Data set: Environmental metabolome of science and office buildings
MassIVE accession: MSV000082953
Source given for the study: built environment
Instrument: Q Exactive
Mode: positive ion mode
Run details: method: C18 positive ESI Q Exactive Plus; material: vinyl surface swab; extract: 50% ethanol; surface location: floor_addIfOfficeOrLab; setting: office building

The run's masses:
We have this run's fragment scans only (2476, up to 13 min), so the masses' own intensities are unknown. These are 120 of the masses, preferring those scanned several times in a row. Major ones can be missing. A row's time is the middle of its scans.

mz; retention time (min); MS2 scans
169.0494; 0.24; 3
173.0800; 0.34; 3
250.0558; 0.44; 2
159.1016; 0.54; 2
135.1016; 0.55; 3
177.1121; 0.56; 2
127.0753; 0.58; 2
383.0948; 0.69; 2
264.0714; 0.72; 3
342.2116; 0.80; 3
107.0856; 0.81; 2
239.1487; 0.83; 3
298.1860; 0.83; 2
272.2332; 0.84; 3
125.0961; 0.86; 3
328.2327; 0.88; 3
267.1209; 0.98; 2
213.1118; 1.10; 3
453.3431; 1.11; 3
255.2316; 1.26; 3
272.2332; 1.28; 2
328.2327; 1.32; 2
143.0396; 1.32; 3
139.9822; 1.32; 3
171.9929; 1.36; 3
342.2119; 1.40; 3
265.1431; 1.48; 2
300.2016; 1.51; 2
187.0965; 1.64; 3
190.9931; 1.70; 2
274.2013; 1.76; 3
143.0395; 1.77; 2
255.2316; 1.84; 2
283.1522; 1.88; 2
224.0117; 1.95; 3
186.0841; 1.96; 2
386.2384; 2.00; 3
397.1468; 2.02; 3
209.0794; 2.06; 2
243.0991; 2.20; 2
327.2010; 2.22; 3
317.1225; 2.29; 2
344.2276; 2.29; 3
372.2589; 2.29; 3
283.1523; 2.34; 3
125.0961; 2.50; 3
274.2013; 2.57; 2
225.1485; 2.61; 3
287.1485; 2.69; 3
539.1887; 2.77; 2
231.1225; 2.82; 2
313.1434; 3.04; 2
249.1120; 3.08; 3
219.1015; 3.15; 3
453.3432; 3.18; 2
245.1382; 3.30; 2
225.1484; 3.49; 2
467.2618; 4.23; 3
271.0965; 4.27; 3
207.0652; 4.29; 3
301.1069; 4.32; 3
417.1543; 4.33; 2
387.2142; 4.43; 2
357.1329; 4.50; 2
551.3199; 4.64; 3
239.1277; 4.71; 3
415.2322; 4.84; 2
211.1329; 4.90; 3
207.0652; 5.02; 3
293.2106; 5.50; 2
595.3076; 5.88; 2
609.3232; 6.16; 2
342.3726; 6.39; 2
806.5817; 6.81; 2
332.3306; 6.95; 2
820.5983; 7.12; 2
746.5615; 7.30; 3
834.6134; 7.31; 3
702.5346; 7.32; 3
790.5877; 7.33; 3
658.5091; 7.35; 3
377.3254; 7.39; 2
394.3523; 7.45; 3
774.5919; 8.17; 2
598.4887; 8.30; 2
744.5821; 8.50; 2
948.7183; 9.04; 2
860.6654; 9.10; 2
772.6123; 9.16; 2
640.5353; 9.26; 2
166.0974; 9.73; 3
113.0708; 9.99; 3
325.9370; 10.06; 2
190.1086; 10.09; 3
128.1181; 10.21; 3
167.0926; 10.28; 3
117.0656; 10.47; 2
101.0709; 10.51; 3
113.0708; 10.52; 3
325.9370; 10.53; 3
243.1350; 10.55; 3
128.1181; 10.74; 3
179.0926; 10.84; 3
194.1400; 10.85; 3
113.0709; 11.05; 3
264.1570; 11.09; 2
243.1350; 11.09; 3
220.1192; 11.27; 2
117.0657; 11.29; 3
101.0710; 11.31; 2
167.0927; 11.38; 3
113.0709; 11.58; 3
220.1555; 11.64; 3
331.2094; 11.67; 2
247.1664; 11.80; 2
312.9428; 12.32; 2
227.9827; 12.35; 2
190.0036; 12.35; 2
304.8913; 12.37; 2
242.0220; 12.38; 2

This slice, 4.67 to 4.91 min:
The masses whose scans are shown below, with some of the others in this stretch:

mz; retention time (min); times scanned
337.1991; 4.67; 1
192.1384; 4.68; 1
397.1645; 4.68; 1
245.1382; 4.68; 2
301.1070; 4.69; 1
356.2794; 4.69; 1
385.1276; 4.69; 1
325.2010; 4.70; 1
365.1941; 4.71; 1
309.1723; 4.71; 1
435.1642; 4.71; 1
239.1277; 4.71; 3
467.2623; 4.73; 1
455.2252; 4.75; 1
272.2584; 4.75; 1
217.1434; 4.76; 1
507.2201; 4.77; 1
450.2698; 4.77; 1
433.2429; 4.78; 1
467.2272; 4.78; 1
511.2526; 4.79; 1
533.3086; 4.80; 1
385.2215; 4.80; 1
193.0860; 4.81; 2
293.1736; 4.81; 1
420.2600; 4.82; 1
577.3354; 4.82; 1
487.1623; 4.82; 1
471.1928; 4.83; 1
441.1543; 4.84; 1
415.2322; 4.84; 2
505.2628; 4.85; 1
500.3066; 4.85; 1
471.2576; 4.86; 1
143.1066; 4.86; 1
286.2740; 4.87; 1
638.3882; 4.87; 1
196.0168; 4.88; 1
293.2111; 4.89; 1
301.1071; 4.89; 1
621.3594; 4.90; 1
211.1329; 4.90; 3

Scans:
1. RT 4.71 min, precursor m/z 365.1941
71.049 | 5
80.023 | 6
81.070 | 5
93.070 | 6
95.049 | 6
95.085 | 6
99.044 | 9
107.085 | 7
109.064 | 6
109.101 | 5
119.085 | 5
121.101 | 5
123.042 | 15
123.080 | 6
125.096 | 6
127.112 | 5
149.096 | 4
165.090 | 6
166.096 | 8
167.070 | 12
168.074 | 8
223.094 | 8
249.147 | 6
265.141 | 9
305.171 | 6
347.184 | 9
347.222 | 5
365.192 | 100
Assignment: Mass differences fit H2O to 347.184. Tentative composition C18H30NaO6+. This scan alone may not settle the call.

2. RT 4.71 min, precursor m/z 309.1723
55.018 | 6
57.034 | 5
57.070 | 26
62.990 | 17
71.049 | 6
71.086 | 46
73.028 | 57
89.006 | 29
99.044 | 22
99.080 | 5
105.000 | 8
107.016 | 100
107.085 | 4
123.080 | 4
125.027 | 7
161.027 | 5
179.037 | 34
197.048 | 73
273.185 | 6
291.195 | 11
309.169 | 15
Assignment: Tentative formulas, best first: C14H29O5S+ 0.80. If right, neutral C14H28O5S, [M+H]+. If C14H29O5S+: assigned ions: 197.048 C6H13O5S+, 179.037 C6H11O4S+, 107.016 C3H7O2S+, 89.006 C3H5OS+, 73.028 C3H5O2+, 71.086 C5H11+.

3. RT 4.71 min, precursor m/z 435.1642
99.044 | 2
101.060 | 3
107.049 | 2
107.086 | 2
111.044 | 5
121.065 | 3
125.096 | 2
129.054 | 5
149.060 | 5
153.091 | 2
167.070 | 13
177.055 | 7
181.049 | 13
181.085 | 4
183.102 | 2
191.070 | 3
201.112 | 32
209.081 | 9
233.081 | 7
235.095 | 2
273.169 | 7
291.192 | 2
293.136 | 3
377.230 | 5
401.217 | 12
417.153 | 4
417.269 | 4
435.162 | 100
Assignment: Mass differences fit H2O to 417.153. Tentative composition C22H27O9+. This ion alone may not settle the call.

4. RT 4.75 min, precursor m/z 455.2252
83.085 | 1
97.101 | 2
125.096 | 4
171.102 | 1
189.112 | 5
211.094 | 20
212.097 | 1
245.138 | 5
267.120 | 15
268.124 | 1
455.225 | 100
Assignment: Tentative composition C21H36NaO9+.

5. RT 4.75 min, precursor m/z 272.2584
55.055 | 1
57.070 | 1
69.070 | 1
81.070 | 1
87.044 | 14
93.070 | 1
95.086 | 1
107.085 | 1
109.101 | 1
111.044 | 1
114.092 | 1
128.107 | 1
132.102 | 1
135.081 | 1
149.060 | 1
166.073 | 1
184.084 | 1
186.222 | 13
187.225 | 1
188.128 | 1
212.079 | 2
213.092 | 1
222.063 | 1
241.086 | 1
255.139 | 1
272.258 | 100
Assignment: Likely 3-carboxypropyl-decyl-dimethylazanium, CCCCCCCCCC[N+](C)(C)CCCC(=O)O or a close isomer (C16H34NO2, [M]+). Class: Fatty Acyls.

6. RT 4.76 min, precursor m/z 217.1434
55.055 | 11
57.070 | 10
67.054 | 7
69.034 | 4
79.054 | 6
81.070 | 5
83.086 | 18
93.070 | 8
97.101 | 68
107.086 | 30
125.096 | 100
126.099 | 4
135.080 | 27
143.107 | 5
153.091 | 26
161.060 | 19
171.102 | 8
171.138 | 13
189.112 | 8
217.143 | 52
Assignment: Mass differences fit CH2O2 to 171.138. Tentatively azelaic acid monoethyl ester, CCOC(=O)CCCCCCCC(=O)O (C11H20O4, [M+H]+).
Structure candidates for C11H20O4 [M+H]+, most likely first: azelaic acid monoethyl ester, CCOC(=O)CCCCCCCC(=O)O: 0.54 | Undecanedioic acid, O=C(O)CCCCCCCCCC(=O)O: 0.03 | not listed: 0.43

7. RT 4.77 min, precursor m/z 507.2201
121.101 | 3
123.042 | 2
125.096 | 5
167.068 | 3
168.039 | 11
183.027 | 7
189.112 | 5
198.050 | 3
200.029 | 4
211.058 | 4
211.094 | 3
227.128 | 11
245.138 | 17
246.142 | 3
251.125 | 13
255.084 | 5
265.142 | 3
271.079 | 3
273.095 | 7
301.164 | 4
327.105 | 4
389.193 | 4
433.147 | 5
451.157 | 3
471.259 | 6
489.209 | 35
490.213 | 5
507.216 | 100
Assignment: Mass differences fit H2O to 489.209. Tentative formulas, best first: C24H36NaO10+ 0.87. If right, neutral C24H36O10, [M+Na]+. If C24H36NaO10+: peaks explained: 489.209 C24H34NaO9+, 273.095 C10H18NaO7+, 251.125 C12H20NaO4+, 245.138 C12H21O5+, 227.128 C12H19O4+, 183.027 C6H8NaO5+.

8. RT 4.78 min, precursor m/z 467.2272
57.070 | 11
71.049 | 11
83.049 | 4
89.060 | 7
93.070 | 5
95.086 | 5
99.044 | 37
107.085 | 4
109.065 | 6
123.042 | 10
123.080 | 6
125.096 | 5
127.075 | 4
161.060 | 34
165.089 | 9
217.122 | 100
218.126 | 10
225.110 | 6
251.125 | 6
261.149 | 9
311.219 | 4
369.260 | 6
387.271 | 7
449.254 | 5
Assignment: Fragment formulas: 217.122 C14H17O2+, 161.060 C10H9O2+, 99.044 C5H7O2+. Tentative composition C24H35O9+.

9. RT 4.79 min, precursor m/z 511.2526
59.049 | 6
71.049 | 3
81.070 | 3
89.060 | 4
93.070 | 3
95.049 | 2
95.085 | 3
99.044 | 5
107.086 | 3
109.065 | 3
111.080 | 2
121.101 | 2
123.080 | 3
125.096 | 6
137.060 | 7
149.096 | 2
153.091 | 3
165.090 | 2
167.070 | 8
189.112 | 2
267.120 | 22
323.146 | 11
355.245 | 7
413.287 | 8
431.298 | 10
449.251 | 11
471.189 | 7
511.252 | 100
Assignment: Tentative composition C24H40NaO10+.

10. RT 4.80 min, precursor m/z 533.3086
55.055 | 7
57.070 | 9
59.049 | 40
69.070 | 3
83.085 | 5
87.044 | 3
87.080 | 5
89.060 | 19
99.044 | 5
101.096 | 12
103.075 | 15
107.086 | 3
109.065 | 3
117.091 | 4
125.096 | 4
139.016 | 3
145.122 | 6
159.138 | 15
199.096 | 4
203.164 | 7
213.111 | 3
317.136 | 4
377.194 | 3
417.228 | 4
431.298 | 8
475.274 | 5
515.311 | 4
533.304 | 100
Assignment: Low-mass fragments fit 159.138 C9H19O2+, 103.075 C5H11O2+, 101.096 C6H13O+, 89.060 C4H9O2+, 59.049 C3H7O+. Tentative formulas, best first: C28H46NaO8+ 0.11.

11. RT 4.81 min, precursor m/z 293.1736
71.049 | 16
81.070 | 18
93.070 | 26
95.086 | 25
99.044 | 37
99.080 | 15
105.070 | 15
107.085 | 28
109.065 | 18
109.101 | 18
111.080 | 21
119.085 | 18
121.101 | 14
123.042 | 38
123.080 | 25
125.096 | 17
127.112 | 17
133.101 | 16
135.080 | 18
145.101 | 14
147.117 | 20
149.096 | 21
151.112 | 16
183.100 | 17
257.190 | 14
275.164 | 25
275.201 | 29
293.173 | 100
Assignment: Mass differences fit C6H10O4 to 147.117. The ion is C17H25O4+. This scan alone may not settle the call.

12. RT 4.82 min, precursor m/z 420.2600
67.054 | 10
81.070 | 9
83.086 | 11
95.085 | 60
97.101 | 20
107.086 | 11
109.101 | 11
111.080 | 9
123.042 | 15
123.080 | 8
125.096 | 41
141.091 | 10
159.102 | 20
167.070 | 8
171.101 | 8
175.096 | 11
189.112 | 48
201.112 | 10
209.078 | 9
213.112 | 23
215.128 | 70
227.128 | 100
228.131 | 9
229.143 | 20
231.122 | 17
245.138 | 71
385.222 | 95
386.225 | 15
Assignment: Mass differences fit H2O + NH3 to 385.222. Peaks explained: 385.222 C20H33O7+, 227.128 C12H19O4+. Tentative composition C20H38NO8+.

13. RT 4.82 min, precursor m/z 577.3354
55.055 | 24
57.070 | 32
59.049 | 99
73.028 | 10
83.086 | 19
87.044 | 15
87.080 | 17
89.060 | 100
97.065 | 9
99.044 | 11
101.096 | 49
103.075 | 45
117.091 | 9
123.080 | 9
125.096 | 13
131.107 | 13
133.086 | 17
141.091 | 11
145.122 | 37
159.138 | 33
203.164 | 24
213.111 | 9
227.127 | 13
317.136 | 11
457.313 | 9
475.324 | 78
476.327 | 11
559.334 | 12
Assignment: Low-mass fragments fit 145.122 C8H17O2+, 103.075 C5H11O2+, 101.096 C6H13O+, 89.060 C4H9O2+, 59.049 C3H7O+.

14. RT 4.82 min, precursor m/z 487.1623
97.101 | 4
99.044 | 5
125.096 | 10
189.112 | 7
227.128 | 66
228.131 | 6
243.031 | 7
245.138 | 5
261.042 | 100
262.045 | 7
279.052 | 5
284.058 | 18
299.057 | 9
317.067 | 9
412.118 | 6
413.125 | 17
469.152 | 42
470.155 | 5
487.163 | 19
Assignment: Mass differences fit H2O to 469.152. Low-mass fragments fit 125.096 C8H13O+. Tentative formulas, best first: C29H24N2NaO4+ 0.21; C21H28N4NaO6S+ 0.14.

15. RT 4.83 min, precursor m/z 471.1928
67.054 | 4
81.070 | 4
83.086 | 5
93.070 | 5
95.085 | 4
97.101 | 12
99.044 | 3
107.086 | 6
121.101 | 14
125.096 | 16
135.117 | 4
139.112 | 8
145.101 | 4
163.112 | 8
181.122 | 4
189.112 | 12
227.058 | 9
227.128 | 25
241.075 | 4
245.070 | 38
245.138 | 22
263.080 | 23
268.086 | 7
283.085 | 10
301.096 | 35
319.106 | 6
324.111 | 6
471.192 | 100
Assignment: Low-mass fragments fit 163.112 C11H15O+, 139.112 C9H15O+, 125.096 C8H13O+, 121.101 C9H13+, 97.101 C7H13+. Tentative formulas, best first: C25H28FN2O6+ 0.10.

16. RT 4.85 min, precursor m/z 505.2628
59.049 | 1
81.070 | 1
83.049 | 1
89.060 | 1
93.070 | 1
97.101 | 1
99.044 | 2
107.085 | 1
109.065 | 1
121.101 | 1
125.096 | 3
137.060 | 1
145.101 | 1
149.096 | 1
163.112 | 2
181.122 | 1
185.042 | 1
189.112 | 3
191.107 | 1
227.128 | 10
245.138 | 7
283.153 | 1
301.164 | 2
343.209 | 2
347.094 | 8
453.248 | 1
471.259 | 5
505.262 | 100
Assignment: Mass differences fit C6H10O5 to 343.209. Ion C24H41O11+, likely [M+H]+ of C24H40O11; structure open. This scan alone may not settle the call.

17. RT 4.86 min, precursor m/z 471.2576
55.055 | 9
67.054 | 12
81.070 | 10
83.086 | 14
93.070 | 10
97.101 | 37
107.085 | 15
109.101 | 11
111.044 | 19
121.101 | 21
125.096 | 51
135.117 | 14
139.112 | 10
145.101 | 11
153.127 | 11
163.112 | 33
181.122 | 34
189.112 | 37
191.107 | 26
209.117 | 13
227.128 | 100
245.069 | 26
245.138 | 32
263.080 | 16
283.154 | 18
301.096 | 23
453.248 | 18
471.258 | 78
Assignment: Mass differences fit H2O to 453.248. Ion C24H39O9+, likely [M+H]+ of C24H38O9; structure open.

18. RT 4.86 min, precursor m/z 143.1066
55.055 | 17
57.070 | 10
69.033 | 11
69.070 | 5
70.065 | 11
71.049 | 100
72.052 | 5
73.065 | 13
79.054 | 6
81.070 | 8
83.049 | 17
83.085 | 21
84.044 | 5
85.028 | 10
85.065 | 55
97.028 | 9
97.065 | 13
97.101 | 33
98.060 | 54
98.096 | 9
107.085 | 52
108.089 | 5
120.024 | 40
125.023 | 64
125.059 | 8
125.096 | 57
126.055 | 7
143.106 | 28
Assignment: Mass differences fit H2O to 125.096, 2 H2O to 107.085, CH2O2 to 97.101, C2H4O2 to 83.085. Low-mass fragments fit 125.096 C8H13O+, 98.060 C5H8NO+, 97.101 C7H13+, 85.065 C5H9O+, 71.049 C4H7O+.

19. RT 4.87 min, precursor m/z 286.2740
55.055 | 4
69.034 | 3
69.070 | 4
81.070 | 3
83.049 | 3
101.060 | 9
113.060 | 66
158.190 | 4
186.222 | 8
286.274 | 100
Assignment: Ion C17H36NO2+, likely [M]+ of C17H36NO2; structure open.
Structure candidates for C17H36NO2 [M]+, most likely first: CCCCCCCCCC[N+](C)(C)CCCCC(=O)O (in silico): 0.11 | not listed: 0.89

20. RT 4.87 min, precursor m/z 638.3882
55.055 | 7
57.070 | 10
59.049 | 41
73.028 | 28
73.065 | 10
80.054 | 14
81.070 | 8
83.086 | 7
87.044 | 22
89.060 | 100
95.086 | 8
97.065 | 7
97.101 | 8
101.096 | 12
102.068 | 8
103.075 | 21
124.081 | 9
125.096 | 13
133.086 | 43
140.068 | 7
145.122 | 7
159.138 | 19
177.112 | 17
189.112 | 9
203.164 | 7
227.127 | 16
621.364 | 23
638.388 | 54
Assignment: Low-mass fragments fit 133.086 C6H13O3+, 89.060 C4H9O2+, 87.044 C4H7O2+, 73.028 C3H5O2+, 59.049 C3H7O+. Tentative formulas, best first: C34H56NO10+ 0.31.

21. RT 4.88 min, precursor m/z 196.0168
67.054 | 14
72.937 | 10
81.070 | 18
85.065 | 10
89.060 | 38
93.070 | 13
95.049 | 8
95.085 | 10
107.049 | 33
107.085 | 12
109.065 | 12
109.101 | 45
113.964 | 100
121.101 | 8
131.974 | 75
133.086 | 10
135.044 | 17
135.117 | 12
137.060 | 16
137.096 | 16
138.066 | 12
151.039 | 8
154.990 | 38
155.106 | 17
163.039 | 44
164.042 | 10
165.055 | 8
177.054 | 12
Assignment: Reads as iron adduct ion (FeC6H10N3O+). This scan alone may not settle the call.

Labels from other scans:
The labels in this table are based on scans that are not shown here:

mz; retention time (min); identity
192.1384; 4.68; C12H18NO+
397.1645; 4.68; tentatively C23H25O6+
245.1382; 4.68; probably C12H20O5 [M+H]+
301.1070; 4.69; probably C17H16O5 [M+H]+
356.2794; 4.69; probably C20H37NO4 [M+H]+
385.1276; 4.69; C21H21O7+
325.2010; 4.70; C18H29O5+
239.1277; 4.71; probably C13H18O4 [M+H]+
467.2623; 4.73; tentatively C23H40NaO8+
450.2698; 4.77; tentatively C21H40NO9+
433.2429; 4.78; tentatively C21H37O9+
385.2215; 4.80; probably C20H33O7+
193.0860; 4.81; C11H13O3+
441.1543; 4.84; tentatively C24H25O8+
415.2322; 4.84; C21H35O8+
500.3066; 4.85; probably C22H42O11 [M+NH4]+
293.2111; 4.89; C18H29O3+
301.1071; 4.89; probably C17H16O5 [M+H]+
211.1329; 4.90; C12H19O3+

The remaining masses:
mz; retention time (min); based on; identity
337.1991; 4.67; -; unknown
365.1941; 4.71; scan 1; tentatively C18H30NaO6+
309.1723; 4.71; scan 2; unknown
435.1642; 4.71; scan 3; tentatively C22H27O9+
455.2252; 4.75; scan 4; tentatively C21H36NaO9+
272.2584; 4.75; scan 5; likely 3-carboxypropyl-decyl-dimethylazanium or an isomer, C16H34NO2 [M]+, usually a lab contaminant
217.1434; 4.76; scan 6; tentatively azelaic acid monoethyl ester, C11H20O4 [M+H]+
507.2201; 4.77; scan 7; unknown
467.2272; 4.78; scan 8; tentatively C24H35O9+
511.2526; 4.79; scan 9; tentatively C24H40NaO10+
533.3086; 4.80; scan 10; unknown
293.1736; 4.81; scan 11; probably C17H25O4+
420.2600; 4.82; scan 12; tentatively C20H38NO8+
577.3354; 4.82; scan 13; unknown
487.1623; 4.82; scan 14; unknown
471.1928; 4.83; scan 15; unknown
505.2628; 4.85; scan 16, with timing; probably C24H40O11 [M+H]+, though it may just be [M+Na]+ of the molecule that gives 500.3066 (C22H42O11)
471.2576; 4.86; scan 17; probably C24H38O9 [M+H]+
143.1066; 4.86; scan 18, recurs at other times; unknown (perhaps background, or a peak's tail)
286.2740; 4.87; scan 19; probably C17H36NO2 [M]+
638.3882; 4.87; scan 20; unknown
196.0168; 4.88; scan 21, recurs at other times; probably an iron adduct ion (perhaps background, or a peak's tail)
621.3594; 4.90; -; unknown